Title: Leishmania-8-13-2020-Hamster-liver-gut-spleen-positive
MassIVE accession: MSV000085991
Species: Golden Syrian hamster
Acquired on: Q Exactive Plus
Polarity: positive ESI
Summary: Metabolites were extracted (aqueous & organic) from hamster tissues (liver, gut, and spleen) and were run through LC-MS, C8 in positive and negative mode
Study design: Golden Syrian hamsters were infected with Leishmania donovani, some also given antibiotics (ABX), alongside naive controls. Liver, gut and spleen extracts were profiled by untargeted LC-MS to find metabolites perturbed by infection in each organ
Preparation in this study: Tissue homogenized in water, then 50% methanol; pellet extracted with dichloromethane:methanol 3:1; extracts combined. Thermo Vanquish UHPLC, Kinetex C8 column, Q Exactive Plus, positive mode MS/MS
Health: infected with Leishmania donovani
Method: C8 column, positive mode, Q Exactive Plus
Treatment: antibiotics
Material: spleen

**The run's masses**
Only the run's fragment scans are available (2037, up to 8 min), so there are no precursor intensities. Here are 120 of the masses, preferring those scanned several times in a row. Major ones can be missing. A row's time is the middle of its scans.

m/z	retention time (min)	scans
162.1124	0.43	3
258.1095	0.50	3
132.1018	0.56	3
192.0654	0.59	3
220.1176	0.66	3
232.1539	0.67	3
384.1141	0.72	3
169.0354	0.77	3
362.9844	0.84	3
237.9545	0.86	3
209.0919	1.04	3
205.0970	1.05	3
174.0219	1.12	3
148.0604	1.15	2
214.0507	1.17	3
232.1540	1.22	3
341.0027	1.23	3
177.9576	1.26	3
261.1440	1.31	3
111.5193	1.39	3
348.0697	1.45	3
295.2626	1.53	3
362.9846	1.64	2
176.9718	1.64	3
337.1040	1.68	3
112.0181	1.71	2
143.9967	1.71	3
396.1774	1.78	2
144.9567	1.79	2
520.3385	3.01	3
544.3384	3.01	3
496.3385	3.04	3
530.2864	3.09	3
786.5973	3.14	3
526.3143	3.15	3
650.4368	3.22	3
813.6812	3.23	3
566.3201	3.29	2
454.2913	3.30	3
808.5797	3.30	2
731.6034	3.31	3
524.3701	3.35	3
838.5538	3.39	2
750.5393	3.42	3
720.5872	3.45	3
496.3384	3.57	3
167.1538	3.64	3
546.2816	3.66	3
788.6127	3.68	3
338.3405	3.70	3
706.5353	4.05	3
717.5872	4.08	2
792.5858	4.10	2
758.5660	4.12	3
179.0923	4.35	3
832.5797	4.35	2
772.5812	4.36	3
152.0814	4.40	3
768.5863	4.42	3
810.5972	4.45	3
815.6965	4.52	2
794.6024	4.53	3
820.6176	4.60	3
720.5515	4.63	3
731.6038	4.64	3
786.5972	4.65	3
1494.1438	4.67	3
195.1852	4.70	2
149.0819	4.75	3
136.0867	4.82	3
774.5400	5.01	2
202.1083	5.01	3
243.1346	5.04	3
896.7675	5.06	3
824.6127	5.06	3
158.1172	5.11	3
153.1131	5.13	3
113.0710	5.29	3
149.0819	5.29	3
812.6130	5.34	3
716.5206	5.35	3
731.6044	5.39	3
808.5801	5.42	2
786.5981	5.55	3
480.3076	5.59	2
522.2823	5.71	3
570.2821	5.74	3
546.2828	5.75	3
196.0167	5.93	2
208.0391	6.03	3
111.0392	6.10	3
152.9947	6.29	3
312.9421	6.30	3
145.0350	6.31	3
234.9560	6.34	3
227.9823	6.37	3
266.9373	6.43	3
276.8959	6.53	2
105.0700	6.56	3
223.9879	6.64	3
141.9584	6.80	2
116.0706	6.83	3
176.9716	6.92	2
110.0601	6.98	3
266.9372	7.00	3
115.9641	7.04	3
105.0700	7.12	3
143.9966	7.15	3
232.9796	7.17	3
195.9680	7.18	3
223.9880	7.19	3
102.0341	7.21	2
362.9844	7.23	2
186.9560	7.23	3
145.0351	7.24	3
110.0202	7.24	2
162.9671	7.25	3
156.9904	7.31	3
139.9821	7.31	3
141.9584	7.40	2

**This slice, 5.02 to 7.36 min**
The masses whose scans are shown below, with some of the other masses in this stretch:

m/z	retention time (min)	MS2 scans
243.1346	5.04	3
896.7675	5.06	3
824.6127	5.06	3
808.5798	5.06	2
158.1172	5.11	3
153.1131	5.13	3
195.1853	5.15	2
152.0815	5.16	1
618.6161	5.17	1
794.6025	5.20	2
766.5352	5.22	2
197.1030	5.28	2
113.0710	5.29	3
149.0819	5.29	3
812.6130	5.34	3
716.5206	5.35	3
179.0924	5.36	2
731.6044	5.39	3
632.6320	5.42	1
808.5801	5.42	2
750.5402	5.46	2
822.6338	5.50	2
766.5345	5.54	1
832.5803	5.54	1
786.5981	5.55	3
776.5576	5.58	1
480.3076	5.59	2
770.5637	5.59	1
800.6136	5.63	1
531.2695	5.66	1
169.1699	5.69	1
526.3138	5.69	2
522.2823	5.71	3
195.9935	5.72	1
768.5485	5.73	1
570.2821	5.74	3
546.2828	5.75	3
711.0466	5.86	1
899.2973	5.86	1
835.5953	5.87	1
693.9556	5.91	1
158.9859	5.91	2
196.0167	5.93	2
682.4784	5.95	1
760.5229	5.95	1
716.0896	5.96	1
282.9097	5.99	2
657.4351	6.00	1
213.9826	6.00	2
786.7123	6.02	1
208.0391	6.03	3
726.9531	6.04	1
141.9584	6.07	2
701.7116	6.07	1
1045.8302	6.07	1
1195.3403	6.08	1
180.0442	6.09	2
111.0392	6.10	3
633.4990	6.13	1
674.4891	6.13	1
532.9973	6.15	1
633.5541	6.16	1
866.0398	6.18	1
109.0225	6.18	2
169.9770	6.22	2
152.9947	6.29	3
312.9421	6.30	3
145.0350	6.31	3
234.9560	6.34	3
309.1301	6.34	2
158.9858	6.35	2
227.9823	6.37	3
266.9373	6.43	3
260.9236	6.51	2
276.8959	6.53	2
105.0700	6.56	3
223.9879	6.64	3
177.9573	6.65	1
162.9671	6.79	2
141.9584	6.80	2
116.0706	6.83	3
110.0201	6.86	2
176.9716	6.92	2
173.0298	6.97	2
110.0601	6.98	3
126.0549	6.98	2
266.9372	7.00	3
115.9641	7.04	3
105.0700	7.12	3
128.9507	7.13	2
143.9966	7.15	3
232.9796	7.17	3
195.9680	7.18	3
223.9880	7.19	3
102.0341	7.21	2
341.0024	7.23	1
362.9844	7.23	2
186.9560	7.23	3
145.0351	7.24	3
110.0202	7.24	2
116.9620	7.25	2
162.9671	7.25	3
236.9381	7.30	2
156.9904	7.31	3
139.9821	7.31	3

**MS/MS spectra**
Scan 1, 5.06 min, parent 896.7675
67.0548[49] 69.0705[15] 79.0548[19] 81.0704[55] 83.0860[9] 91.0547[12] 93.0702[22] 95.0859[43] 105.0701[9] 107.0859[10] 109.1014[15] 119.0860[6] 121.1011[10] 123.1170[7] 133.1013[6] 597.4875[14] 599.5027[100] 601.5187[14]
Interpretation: [M+NH4]+ of TG 54:6, C57H98O6 (rule-based lipid annotation).
Peak assignments:
- 67.0548 C5H7+
- 69.0705 C5H9+
- 79.0548 C6H7+
- 81.0704 C6H9+
- 83.0860 C6H11+
- 91.0547 C7H7+
- 93.0702 C7H9+
- 95.0859 C7H11+
- 105.0701 C8H9+
- 107.0859 C8H11+
- 109.1014 C8H13+
- 119.0860 C9H11+
- 121.1011 C9H13+
- 123.1170 C9H15+
- 133.1013 C10H13+
- 597.4875 C39H65O4+
- 599.5027 C39H67O4+
- 601.5187 C39H69O4+

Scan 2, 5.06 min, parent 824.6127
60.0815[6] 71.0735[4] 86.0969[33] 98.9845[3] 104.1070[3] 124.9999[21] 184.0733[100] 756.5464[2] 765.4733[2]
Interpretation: The ion is C47H87NO8P+. (p = 0.99). Likely class: Glycerophospholipids.
Peak assignments:
- 60.0815 C3H10N+
- 86.0969 C5H12N+
- 124.9999 C2H6O4P+
- 184.0733 C5H15NO4P+

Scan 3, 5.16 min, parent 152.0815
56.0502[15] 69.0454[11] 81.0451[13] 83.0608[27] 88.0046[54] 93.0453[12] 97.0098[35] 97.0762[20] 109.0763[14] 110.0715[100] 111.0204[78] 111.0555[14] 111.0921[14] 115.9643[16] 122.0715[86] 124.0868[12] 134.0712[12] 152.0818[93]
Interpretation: The ion is C7H10N3O+. (p = 0.99).
Peak assignments:
- 56.0502 C3H6N+ (loss of C4H4N2O)
- 69.0454 C3H5N2+ (loss of C4H5NO)
- 81.0451 C4H5N2+ (loss of C3H5NO)
- 83.0608 C4H7N2+ (loss of C3H3NO)
- 93.0453 C5H5N2+ (loss of C2H5NO)
- 97.0762 C5H9N2+ (loss of C2HNO)
- 109.0763 C6H9N2+ (loss of HNCO)
- 110.0715 C5H8N3+ (loss of C2H2O)
- 111.0555 C5H7N2O+ (loss of C2H3N)
- 122.0715 C6H8N3+ (loss of CH2O)
- 124.0868 C6H10N3+ (loss of CO)
- 134.0712 C7H8N3+ (loss of H2O)
- 152.0818 C7H10N3O+ (precursor)

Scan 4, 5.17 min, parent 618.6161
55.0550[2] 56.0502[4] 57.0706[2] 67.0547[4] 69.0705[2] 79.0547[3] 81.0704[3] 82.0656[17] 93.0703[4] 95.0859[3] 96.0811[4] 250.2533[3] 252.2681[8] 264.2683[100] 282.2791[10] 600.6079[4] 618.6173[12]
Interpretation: Cer 18:1;O2/23:0, C41H81NO3, [M+H-H2O]+; ceramide by its class-specific fragments. Double-bond positions are not determined.
Peak assignments:
- 67.0547 C5H7+
- 82.0656 C5H8N+
- 252.2681 C17H34N+
- 264.2683 C18H34N+
- 282.2791 C18H36NO+
- 618.6173 C41H80NO2+ (precursor)

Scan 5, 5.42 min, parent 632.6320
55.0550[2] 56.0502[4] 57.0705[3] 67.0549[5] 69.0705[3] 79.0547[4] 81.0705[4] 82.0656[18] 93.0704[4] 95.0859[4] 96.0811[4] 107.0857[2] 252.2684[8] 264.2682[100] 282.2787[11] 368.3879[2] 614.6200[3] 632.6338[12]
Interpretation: Lipid: Cer 18:1;O2/24:0 (C42H83NO3, [M+H-H2O]+).
Peak assignments:
- 56.0502 C3H6N+
- 67.0549 C5H7+
- 79.0547 C6H7+
- 82.0656 C5H8N+
- 252.2684 C17H34N+
- 264.2682 C18H34N+
- 282.2787 C18H36NO+
- 632.6338 C42H82NO2+ (precursor)

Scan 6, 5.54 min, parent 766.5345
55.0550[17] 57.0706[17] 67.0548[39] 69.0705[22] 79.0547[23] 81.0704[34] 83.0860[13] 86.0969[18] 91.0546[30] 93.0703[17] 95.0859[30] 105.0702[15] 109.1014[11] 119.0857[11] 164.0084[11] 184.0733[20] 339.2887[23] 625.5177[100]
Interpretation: The ion is C43H77NO8P+. (p = 0.99).
Peak assignments:
- 55.0550 C4H7+
- 57.0706 C4H9+
- 67.0548 C5H7+
- 69.0705 C5H9+
- 79.0547 C6H7+
- 81.0704 C6H9+
- 83.0860 C6H11+
- 86.0969 C5H12N+
- 91.0546 C7H7+
- 93.0703 C7H9+
- 95.0859 C7H11+
- 105.0702 C8H9+
- 109.1014 C8H13+
- 119.0857 C9H11+
- 184.0733 C5H15NO4P+
- 339.2887 C21H39O3+

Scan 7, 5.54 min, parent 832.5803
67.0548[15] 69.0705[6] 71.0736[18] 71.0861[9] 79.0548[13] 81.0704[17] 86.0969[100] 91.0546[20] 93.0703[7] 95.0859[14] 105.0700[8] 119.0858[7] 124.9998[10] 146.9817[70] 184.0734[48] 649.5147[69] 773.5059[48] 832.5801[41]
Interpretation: Best ion formula, uncertain: C46H84NNaO8P+. (p = 0.57). Likely class: Glycerophospholipids.
Peak assignments:
- 67.0548 C5H7+
- 69.0705 C5H9+
- 71.0861 C5H11+
- 79.0548 C6H7+
- 81.0704 C6H9+
- 86.0969 C5H12N+
- 91.0546 C7H7+
- 93.0703 C7H9+
- 95.0859 C7H11+
- 105.0700 C8H9+
- 119.0858 C9H11+
- 146.9817 C2H5NaO4P+
- 832.5801 C46H84NNaO8P+ (precursor)

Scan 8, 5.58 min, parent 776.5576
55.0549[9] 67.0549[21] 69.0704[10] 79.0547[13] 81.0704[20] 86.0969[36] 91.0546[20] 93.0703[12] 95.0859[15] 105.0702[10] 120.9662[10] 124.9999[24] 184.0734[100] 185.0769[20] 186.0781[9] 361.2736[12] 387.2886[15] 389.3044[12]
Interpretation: Best ion formula, uncertain: C45H79NO7P+. (p = 0.85).
Peak assignments:
- 55.0549 C4H7+
- 67.0549 C5H7+
- 69.0704 C5H9+
- 79.0547 C6H7+
- 81.0704 C6H9+
- 86.0969 C5H12N+
- 91.0546 C7H7+
- 93.0703 C7H9+
- 95.0859 C7H11+
- 105.0702 C8H9+
- 124.9999 C2H6O4P+
- 184.0734 C5H15NO4P+
- 361.2736 C23H37O3+
- 387.2886 C25H39O3+
- 389.3044 C25H41O3+

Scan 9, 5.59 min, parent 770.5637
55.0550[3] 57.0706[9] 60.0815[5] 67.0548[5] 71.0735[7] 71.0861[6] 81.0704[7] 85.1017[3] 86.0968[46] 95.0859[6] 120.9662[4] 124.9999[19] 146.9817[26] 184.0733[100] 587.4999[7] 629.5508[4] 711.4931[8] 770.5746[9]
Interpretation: The ion is C41H82NNaO8P+. This ion alone may not settle the call. (p = 0.96).
Peak assignments:
- 57.0706 C4H9+
- 60.0815 C3H10N+
- 67.0548 C5H7+
- 71.0861 C5H11+
- 81.0704 C6H9+
- 86.0968 C5H12N+
- 95.0859 C7H11+
- 146.9817 C2H5NaO4P+
- 587.4999 C36H68NaO4+
- 629.5508 C39H74NaO4+
- 711.4931 C38H73NaO8P+ (loss of C3H9N)
- 770.5746 C41H82NNaO8P+ (precursor)

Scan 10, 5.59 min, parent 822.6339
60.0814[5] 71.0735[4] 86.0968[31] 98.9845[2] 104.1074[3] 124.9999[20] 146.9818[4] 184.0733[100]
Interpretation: Likely the lipid PC O-40:5 (C48H88NO7P, [M+H]+). (p = 0.89).
Peak assignments:
- 60.0814 C3H10N+
- 86.0968 C5H12N+
- 124.9999 C2H6O4P+
- 184.0733 C5H15NO4P+

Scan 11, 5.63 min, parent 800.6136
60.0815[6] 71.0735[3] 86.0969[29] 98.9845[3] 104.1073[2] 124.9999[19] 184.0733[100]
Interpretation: The ion is C45H87NO8P+. (p = 1.00).
Peak assignments:
- 60.0815 C3H10N+
- 86.0969 C5H12N+
- 124.9999 C2H6O4P+
- 184.0733 C5H15NO4P+

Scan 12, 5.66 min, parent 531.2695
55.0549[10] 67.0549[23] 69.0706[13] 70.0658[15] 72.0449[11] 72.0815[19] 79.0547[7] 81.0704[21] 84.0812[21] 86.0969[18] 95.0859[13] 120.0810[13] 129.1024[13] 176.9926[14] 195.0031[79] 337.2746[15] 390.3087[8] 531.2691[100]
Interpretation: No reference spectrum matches. Formula: undetermined. By mass alone: 120.0810 C8H10N+, 95.0859 C7H11+, 86.0969 C5H12N+, 84.0812 C5H10N+, 81.0704 C6H9+, 79.0547 C6H7+, 72.0815 C4H10N+, 72.0449 C3H6NO+, 70.0658 C4H8N+, 69.0706 C5H9+, 67.0549 C5H7+, 55.0549 C4H7+.

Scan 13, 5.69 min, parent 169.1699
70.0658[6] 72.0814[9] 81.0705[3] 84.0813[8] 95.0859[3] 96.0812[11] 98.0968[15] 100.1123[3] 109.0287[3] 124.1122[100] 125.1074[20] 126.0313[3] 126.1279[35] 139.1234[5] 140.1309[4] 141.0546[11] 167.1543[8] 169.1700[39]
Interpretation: Ion C10H21N2+, likely [M+H]+ of C10H20N2; structure open. (p = 0.91).
Peak assignments:
- 70.0658 C4H8N+ (loss of C6H13N)
- 72.0814 C4H10N+ (loss of C6H11N)
- 84.0813 C5H10N+ (loss of C5H11N)
- 96.0812 C6H10N+ (loss of C4H11N)
- 98.0968 C6H12N+ (loss of C4H9N)
- 124.1122 C8H14N+ (loss of C2H7N)
- 125.1074 C7H13N2+ (loss of C3H8)
- 126.1279 C8H16N+ (loss of C2H5N)
- 139.1234 C8H15N2+ (loss of C2H6)
- 169.1700 C10H21N2+ (precursor)

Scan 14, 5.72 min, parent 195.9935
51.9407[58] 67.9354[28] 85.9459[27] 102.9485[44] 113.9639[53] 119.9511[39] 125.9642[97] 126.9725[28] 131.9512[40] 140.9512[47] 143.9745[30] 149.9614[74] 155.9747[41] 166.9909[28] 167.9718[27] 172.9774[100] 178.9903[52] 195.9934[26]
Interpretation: Likely inorganic or metal-containing ion. (p = 0.80)

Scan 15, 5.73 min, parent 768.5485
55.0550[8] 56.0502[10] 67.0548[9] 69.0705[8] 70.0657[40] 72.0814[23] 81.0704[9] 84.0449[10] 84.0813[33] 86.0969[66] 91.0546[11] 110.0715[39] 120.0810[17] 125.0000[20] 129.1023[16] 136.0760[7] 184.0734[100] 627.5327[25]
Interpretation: Best ion formula, uncertain: C43H79NO8P+. (p = 0.59).
Peak assignments:
- 55.0550 C4H7+
- 56.0502 C3H6N+
- 67.0548 C5H7+
- 69.0705 C5H9+
- 70.0657 C4H8N+
- 72.0814 C4H10N+
- 81.0704 C6H9+
- 84.0449 C4H6NO+
- 84.0813 C5H10N+
- 86.0969 C5H12N+
- 91.0546 C7H7+
- 120.0810 C8H10N+
- 125.0000 C2H6O4P+
- 136.0760 C8H10NO+
- 184.0734 C5H15NO4P+

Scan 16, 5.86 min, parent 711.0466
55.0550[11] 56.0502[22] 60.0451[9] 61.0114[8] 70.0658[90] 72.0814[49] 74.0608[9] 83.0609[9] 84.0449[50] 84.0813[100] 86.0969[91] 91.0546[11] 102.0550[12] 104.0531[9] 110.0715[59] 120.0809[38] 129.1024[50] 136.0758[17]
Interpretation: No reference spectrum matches. Formula: undetermined. By mass alone: 120.0809 C8H10N+, 110.0715 C5H8N3+, 102.0550 C4H8NO2+, 91.0546 C7H7+, 86.0969 C5H12N+, 84.0813 C5H10N+, 84.0449 C4H6NO+, 83.0609 C4H7N2+, 74.0608 C3H8NO+, 72.0814 C4H10N+, 70.0658 C4H8N+, 60.0451 C2H6NO+, 56.0502 C3H6N+, 55.0550 C4H7+.

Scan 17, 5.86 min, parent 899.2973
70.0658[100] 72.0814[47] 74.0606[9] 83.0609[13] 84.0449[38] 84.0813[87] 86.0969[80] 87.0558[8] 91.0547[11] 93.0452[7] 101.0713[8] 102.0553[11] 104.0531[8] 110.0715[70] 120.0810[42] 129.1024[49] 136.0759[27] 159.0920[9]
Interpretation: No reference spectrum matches. Formula: undetermined. By mass alone: 159.0920 C10H11N2+, 120.0810 C8H10N+, 110.0715 C5H8N3+, 102.0553 C4H8NO2+, 101.0713 C4H9N2O+, 93.0452 C5H5N2+, 91.0547 C7H7+, 87.0558 C3H7N2O+, 86.0969 C5H12N+, 84.0813 C5H10N+, 84.0449 C4H6NO+, 83.0609 C4H7N2+, 74.0606 C3H8NO+, 72.0814 C4H10N+, 70.0658 C4H8N+.

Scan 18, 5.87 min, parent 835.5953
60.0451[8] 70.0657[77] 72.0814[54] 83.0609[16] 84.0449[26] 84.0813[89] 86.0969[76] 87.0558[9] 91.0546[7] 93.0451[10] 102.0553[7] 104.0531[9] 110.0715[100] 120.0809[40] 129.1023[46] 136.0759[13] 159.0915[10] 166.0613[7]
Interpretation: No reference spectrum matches. Formula: undetermined. By mass alone: 159.0915 C10H11N2+, 120.0809 C8H10N+, 110.0715 C5H8N3+, 102.0553 C4H8NO2+, 93.0451 C5H5N2+, 91.0546 C7H7+, 87.0558 C3H7N2O+, 86.0969 C5H12N+, 84.0813 C5H10N+, 84.0449 C4H6NO+, 83.0609 C4H7N2+, 72.0814 C4H10N+, 70.0657 C4H8N+, 60.0451 C2H6NO+.

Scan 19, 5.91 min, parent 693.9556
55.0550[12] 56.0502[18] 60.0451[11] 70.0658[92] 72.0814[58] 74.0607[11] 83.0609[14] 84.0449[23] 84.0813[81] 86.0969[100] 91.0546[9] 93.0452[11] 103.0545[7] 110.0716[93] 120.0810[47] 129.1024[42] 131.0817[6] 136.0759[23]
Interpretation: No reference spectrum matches. Formula: undetermined. By mass alone: 131.0817 C5H11N2O2+, 120.0810 C8H10N+, 110.0716 C5H8N3+, 103.0545 C8H7+, 93.0452 C5H5N2+, 91.0546 C7H7+, 86.0969 C5H12N+, 84.0813 C5H10N+, 84.0449 C4H6NO+, 83.0609 C4H7N2+, 74.0607 C3H8NO+, 72.0814 C4H10N+, 70.0658 C4H8N+, 60.0451 C2H6NO+, 56.0502 C3H6N+, 55.0550 C4H7+.

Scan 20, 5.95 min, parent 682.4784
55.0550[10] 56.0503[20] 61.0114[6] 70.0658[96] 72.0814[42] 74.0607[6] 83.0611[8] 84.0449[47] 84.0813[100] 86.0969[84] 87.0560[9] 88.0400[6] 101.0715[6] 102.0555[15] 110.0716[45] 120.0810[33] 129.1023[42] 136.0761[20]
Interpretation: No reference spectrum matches. Formula: undetermined. By mass alone: 136.0761 C8H10NO+, 120.0810 C8H10N+, 102.0555 C4H8NO2+, 101.0715 C4H9N2O+, 88.0400 C3H6NO2+, 87.0560 C3H7N2O+, 86.0969 C5H12N+, 84.0813 C5H10N+, 84.0449 C4H6NO+, 83.0611 C4H7N2+, 74.0607 C3H8NO+, 72.0814 C4H10N+, 70.0658 C4H8N+, 56.0503 C3H6N+, 55.0550 C4H7+.

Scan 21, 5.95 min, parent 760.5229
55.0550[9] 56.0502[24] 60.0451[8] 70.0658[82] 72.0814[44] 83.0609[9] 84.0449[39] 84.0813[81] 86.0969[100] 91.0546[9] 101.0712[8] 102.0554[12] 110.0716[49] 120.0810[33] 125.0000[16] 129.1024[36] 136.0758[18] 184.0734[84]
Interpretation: Lipid: PC O-36:8 (C44H74NO7P, [M+H]+).
Peak assignments:
- 55.0550 C4H7+
- 56.0502 C3H6N+
- 60.0451 C2H6NO+
- 70.0658 C4H8N+
- 72.0814 C4H10N+
- 84.0449 C4H6NO+
- 84.0813 C5H10N+
- 86.0969 C5H12N+
- 91.0546 C7H7+
- 102.0554 C4H8NO2+
- 120.0810 C8H10N+
- 125.0000 C2H6O4P+
- 136.0758 C8H10NO+
- 184.0734 C5H15NO4P+

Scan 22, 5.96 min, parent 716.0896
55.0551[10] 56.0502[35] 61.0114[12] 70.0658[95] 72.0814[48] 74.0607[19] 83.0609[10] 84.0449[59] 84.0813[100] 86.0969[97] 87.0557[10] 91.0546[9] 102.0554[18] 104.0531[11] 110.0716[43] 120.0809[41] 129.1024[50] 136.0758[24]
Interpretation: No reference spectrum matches. Formula: undetermined. By mass alone: 120.0809 C8H10N+, 110.0716 C5H8N3+, 102.0554 C4H8NO2+, 91.0546 C7H7+, 87.0557 C3H7N2O+, 86.0969 C5H12N+, 84.0813 C5H10N+, 84.0449 C4H6NO+, 83.0609 C4H7N2+, 74.0607 C3H8NO+, 72.0814 C4H10N+, 70.0658 C4H8N+, 56.0502 C3H6N+, 55.0551 C4H7+.

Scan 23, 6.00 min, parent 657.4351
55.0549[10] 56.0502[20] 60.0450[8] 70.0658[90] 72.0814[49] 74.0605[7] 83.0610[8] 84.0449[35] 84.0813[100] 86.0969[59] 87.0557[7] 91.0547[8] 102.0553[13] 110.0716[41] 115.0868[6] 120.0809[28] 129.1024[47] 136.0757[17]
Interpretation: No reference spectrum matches. Formula: undetermined. By mass alone: 120.0809 C8H10N+, 115.0868 C5H11N2O+, 110.0716 C5H8N3+, 102.0553 C4H8NO2+, 91.0547 C7H7+, 87.0557 C3H7N2O+, 86.0969 C5H12N+, 84.0813 C5H10N+, 84.0449 C4H6NO+, 83.0610 C4H7N2+, 74.0605 C3H8NO+, 72.0814 C4H10N+, 70.0658 C4H8N+, 60.0450 C2H6NO+, 56.0502 C3H6N+, 55.0549 C4H7+.

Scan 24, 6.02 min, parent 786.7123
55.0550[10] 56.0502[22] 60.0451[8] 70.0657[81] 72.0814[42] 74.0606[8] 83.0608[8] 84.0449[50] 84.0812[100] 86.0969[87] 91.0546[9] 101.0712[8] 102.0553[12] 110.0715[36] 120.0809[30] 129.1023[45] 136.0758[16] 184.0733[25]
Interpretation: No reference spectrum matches. Formula: undetermined. By mass alone: 120.0809 C8H10N+, 110.0715 C5H8N3+, 102.0553 C4H8NO2+, 101.0712 C4H9N2O+, 91.0546 C7H7+, 86.0969 C5H12N+, 84.0812 C5H10N+, 84.0449 C4H6NO+, 83.0608 C4H7N2+, 74.0606 C3H8NO+, 72.0814 C4H10N+, 70.0657 C4H8N+, 60.0451 C2H6NO+, 56.0502 C3H6N+, 55.0550 C4H7+.

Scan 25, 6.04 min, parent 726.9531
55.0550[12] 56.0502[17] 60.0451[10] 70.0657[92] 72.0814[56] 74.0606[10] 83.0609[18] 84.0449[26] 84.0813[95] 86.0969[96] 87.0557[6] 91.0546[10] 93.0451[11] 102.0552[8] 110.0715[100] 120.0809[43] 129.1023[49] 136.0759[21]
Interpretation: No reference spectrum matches. Formula: undetermined. By mass alone: 120.0809 C8H10N+, 110.0715 C5H8N3+, 102.0552 C4H8NO2+, 93.0451 C5H5N2+, 91.0546 C7H7+, 87.0557 C3H7N2O+, 86.0969 C5H12N+, 84.0813 C5H10N+, 84.0449 C4H6NO+, 83.0609 C4H7N2+, 74.0606 C3H8NO+, 72.0814 C4H10N+, 70.0657 C4H8N+, 60.0451 C2H6NO+, 56.0502 C3H6N+, 55.0550 C4H7+.

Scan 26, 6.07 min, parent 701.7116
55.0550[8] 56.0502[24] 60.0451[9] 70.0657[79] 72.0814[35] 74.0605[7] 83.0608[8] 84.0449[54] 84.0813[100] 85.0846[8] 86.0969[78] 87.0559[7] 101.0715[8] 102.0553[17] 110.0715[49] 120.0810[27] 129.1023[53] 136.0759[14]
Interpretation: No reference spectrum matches. Formula: undetermined. By mass alone: 120.0810 C8H10N+, 110.0715 C5H8N3+, 102.0553 C4H8NO2+, 101.0715 C4H9N2O+, 87.0559 C3H7N2O+, 86.0969 C5H12N+, 84.0813 C5H10N+, 84.0449 C4H6NO+, 83.0608 C4H7N2+, 74.0605 C3H8NO+, 72.0814 C4H10N+, 70.0657 C4H8N+, 60.0451 C2H6NO+, 56.0502 C3H6N+, 55.0550 C4H7+.

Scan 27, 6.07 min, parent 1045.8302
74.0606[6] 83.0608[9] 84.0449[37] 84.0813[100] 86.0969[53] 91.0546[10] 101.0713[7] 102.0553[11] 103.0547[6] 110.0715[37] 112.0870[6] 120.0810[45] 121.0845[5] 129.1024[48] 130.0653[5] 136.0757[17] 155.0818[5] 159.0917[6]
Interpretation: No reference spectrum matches. Formula: undetermined. By mass alone: 159.0917 C10H11N2+, 130.0653 C9H8N+, 120.0810 C8H10N+, 112.0870 C5H10N3+, 110.0715 C5H8N3+, 103.0547 C8H7+, 102.0553 C4H8NO2+, 101.0713 C4H9N2O+, 91.0546 C7H7+, 86.0969 C5H12N+, 84.0813 C5H10N+, 84.0449 C4H6NO+, 83.0608 C4H7N2+, 74.0606 C3H8NO+.

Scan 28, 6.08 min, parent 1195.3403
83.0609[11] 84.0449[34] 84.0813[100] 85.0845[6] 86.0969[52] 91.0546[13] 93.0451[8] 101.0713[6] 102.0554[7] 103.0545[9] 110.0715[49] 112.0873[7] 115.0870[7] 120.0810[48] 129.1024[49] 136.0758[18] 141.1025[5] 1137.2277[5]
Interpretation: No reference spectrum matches. Formula: undetermined. By mass alone: 120.0810 C8H10N+, 115.0870 C5H11N2O+, 110.0715 C5H8N3+, 103.0545 C8H7+, 102.0554 C4H8NO2+, 101.0713 C4H9N2O+, 93.0451 C5H5N2+, 91.0546 C7H7+, 86.0969 C5H12N+, 84.0813 C5H10N+, 84.0449 C4H6NO+, 83.0609 C4H7N2+.

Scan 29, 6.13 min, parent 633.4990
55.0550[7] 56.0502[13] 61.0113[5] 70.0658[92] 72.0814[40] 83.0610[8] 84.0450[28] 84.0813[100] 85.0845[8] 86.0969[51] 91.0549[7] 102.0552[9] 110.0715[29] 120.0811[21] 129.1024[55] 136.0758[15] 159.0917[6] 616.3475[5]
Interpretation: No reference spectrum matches. Formula: undetermined. By mass alone: 159.0917 C10H11N2+, 120.0811 C8H10N+, 110.0715 C5H8N3+, 102.0552 C4H8NO2+, 91.0549 C7H7+, 86.0969 C5H12N+, 84.0813 C5H10N+, 84.0450 C4H6NO+, 83.0610 C4H7N2+, 72.0814 C4H10N+, 70.0658 C4H8N+, 56.0502 C3H6N+, 55.0550 C4H7+.

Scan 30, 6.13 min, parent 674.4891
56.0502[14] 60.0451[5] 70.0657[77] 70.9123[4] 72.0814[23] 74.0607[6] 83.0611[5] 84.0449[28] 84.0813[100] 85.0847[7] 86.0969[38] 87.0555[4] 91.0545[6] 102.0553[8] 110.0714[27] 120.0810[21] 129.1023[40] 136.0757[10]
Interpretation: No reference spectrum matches. Formula: undetermined. By mass alone: 120.0810 C8H10N+, 110.0714 C5H8N3+, 102.0553 C4H8NO2+, 91.0545 C7H7+, 86.0969 C5H12N+, 84.0813 C5H10N+, 84.0449 C4H6NO+, 83.0611 C4H7N2+, 74.0607 C3H8NO+, 72.0814 C4H10N+, 70.0657 C4H8N+, 56.0502 C3H6N+.

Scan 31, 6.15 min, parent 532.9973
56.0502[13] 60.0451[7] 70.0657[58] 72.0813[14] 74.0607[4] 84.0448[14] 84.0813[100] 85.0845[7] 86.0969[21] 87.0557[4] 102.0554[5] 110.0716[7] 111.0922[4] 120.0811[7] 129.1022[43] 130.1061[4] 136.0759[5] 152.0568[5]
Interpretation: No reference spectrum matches. Formula: undetermined. By mass alone: 120.0811 C8H10N+, 102.0554 C4H8NO2+, 86.0969 C5H12N+, 84.0813 C5H10N+, 84.0448 C4H6NO+, 72.0813 C4H10N+, 70.0657 C4H8N+, 60.0451 C2H6NO+, 56.0502 C3H6N+.

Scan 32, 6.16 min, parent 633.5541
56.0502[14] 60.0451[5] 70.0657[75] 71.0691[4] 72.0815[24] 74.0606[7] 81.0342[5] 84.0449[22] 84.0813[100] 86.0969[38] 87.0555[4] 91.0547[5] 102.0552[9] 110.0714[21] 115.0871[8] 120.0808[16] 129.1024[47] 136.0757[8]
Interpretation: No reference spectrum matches. Ranked ion formulas (unconfirmed): C39H73N2O4+ 0.54. Under C39H73N2O4+: fragments: 136.0757 C8H10NO+, 129.1024 C6H13N2O+, 120.0808 C8H10N+, 115.0871 C5H11N2O+, 102.0552 C4H8NO2+, 91.0547 C7H7+, 87.0555 C3H7N2O+, 86.0969 C5H12N+, 84.0813 C5H10N+, 84.0449 C4H6NO+, 81.0342 C5H5O+, 74.0606 C3H8NO+, 72.0815 C4H10N+, 70.0657 C4H8N+, 60.0451 C2H6NO+, 56.0502 C3H6N+.

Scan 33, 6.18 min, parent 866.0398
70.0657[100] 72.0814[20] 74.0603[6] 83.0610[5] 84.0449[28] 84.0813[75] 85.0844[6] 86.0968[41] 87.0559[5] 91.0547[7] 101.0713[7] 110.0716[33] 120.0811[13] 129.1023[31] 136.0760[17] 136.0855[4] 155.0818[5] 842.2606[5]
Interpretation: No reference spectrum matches. Formula: undetermined. By mass alone: 136.0760 C8H10NO+, 120.0811 C8H10N+, 110.0716 C5H8N3+, 101.0713 C4H9N2O+, 91.0547 C7H7+, 87.0559 C3H7N2O+, 86.0968 C5H12N+, 84.0813 C5H10N+, 84.0449 C4H6NO+, 83.0610 C4H7N2+, 74.0603 C3H8NO+, 72.0814 C4H10N+, 70.0657 C4H8N+.

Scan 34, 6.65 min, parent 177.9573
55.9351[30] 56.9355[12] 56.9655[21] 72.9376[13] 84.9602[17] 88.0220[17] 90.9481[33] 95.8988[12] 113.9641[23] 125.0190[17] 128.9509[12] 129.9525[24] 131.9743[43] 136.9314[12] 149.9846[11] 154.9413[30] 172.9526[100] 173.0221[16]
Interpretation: Likely inorganic or metal-containing ion. (p = 0.80)

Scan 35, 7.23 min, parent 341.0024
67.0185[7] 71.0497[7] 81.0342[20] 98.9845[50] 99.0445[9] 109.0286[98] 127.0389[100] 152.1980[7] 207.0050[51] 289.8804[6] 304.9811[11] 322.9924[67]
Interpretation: Ion C6H15O12P2+, likely [M+H]+ of C6H14O12P2; structure open. (p = 0.98).
Ranked candidates for C6H14O12P2 [M+H]+:
- 16% 1,6-di-O-phosphono-fructose, O=C(COP(=O)(O)O)C(O)C(O)C(O)COP(=O)(O)O
- 14% Fosfructose, O=P(O)(O)OCC1OC(O)(COP(=O)(O)O)C(O)C1O
- 9% 1D-Myo-inositol 1,3-bisphosphate, O=P(O)(O)OC1C(O)C(O)C(O)C(OP(=O)(O)O)C1O
- 7% Glucose-1,6-diphosphate, O=P(O)(O)OCC1OC(OP(=O)(O)O)C(O)C(O)C1O
- 4% O=P(O)(O)OCC1OC(O)C(OP(=O)(O)O)C(O)C1O (in silico)
- 50% something else
Peak assignments:
- 67.0185 C4H3O+
- 71.0497 C4H7O+
- 81.0342 C5H5O+
- 98.9845 H4O4P+
- 99.0445 C5H7O2+
- 109.0286 C6H5O2+
- 127.0389 C6H7O3+
- 322.9924 C6H13O11P2+ (loss of H2O)

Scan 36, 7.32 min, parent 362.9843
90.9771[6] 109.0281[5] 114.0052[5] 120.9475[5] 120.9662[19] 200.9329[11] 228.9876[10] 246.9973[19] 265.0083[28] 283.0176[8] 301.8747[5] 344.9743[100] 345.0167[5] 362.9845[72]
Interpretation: Elutes with scan 35, and the two masses fit one molecule, C6H14O12P2, as [M+H]+ there and [M+Na]+ here. That would make the ion C6H14NaO12P2+.
Ranked candidates for C6H14O12P2 [M+Na]+:
- 48% 1,6-di-O-phosphono-fructose, O=C(COP(=O)(O)O)C(O)C(O)C(O)COP(=O)(O)O
- 13% Fosfructose, O=P(O)(O)OCC1OC(O)(COP(=O)(O)O)C(O)C1O
- 5% O=C(COP(=O)(O)O)C(O)C(O)C(CO)OP(=O)(O)O
- 4% O=C(CO)C(OP(=O)(O)O)C(O)C(O)COP(=O)(O)O
- 30% something else
Peak assignments:
- 109.0281 C6H5O2+
- 200.9329 H4NaO7P2+
- 228.9876 CH11O9P2+
- 265.0083 C6H11NaO8P+ (loss of H3PO4)
- 344.9743 C6H12NaO11P2+ (loss of H2O)
- 362.9845 C6H14NaO12P2+ (precursor)

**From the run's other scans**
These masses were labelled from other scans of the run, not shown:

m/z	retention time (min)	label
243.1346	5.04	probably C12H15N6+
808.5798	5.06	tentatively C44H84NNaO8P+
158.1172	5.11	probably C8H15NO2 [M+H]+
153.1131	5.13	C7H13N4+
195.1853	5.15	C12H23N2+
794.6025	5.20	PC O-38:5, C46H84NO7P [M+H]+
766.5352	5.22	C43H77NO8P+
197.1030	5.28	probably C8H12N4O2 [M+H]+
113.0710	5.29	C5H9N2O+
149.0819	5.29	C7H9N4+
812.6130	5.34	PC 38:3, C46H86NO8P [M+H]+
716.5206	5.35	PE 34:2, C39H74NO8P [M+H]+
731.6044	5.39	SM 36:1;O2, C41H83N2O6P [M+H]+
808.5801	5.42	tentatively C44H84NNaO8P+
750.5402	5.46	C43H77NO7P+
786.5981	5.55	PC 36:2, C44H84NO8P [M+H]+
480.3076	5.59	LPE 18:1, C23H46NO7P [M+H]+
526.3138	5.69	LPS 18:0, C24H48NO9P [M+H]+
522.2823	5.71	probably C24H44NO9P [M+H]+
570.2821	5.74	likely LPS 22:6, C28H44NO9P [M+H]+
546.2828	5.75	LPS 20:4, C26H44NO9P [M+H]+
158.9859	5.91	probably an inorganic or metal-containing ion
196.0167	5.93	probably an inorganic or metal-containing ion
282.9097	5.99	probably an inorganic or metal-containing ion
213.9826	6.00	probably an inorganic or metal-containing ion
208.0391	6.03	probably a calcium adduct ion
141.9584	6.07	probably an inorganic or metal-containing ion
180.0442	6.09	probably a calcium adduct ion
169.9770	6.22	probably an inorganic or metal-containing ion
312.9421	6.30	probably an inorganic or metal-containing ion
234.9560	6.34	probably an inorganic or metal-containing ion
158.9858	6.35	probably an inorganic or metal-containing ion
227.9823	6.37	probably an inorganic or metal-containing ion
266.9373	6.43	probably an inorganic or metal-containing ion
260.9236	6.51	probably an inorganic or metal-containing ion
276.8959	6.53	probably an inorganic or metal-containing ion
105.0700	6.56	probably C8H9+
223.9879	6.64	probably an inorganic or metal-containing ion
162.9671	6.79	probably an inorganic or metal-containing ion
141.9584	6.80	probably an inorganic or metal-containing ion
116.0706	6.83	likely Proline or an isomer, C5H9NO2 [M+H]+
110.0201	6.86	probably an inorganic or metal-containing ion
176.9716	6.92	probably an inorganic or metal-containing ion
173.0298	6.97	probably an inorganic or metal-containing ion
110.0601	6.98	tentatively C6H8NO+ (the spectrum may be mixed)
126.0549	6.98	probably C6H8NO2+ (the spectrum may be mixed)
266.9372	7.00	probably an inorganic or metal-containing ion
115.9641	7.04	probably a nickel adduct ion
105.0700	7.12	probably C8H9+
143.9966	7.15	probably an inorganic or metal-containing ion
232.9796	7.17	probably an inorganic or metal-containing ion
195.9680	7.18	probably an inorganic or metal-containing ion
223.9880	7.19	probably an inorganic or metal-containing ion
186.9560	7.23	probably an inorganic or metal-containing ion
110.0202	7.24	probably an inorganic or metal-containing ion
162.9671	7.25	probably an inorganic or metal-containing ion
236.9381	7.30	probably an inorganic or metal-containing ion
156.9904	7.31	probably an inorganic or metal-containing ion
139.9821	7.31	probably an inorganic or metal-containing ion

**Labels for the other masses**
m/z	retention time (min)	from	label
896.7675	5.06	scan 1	TG 54:6, C57H98O6 [M+NH4]+
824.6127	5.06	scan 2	C47H87NO8P+
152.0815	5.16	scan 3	C7H10N3O+
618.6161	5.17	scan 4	Cer 18:1;O2/23:0, C41H81NO3 [M+H-H2O]+
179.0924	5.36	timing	probably [M+H-H2O]+ of the molecule that gives 197.1030 (C8H12N4O2)
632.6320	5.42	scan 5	Cer 18:1;O2/24:0, C42H83NO3 [M+H-H2O]+
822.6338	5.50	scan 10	likely PC O-40:5, C48H88NO7P [M+H]+
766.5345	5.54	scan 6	C43H77NO8P+
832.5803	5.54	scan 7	tentatively C46H84NNaO8P+
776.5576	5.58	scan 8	tentatively C45H79NO7P+
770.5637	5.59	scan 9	probably C41H82NNaO8P+
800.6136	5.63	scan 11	C45H87NO8P+
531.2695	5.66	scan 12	unassigned
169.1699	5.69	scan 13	probably C10H20N2 [M+H]+
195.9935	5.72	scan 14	probably an inorganic or metal-containing ion
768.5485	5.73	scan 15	tentatively C43H79NO8P+
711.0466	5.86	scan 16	unassigned
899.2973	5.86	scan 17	unassigned
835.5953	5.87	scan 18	unassigned
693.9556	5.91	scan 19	unassigned
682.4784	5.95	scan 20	unassigned
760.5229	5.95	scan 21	PC O-36:8, C44H74NO7P [M+H]+
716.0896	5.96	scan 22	unassigned
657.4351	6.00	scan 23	unassigned
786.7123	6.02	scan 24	unassigned
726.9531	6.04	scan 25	unassigned
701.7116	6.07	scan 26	unassigned
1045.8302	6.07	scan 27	unassigned
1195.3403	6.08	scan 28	unassigned
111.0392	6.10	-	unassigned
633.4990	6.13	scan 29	unassigned
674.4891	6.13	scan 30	unassigned
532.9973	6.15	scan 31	unassigned
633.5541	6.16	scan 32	unassigned
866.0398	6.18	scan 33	unassigned
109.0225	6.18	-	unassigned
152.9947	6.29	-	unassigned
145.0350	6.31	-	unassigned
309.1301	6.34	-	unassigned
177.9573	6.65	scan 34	probably an inorganic or metal-containing ion
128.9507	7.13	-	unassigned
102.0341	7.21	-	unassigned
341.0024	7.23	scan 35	probably C6H14O12P2 [M+H]+
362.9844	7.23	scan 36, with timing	probably [M+Na]+ of the molecule that gives 341.0024 (C6H14O12P2)
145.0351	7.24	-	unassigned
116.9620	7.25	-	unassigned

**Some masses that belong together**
- At 5.28 min, 2 masses probably come from one molecule, C8H12N4O2: 197.1030 [M+H]+ and 179.0924 [M+H-H2O]+.
- At 7.23 min, 2 masses probably come from one molecule, C6H14O12P2: 341.0024 [M+H]+ and 362.9844 [M+Na]+.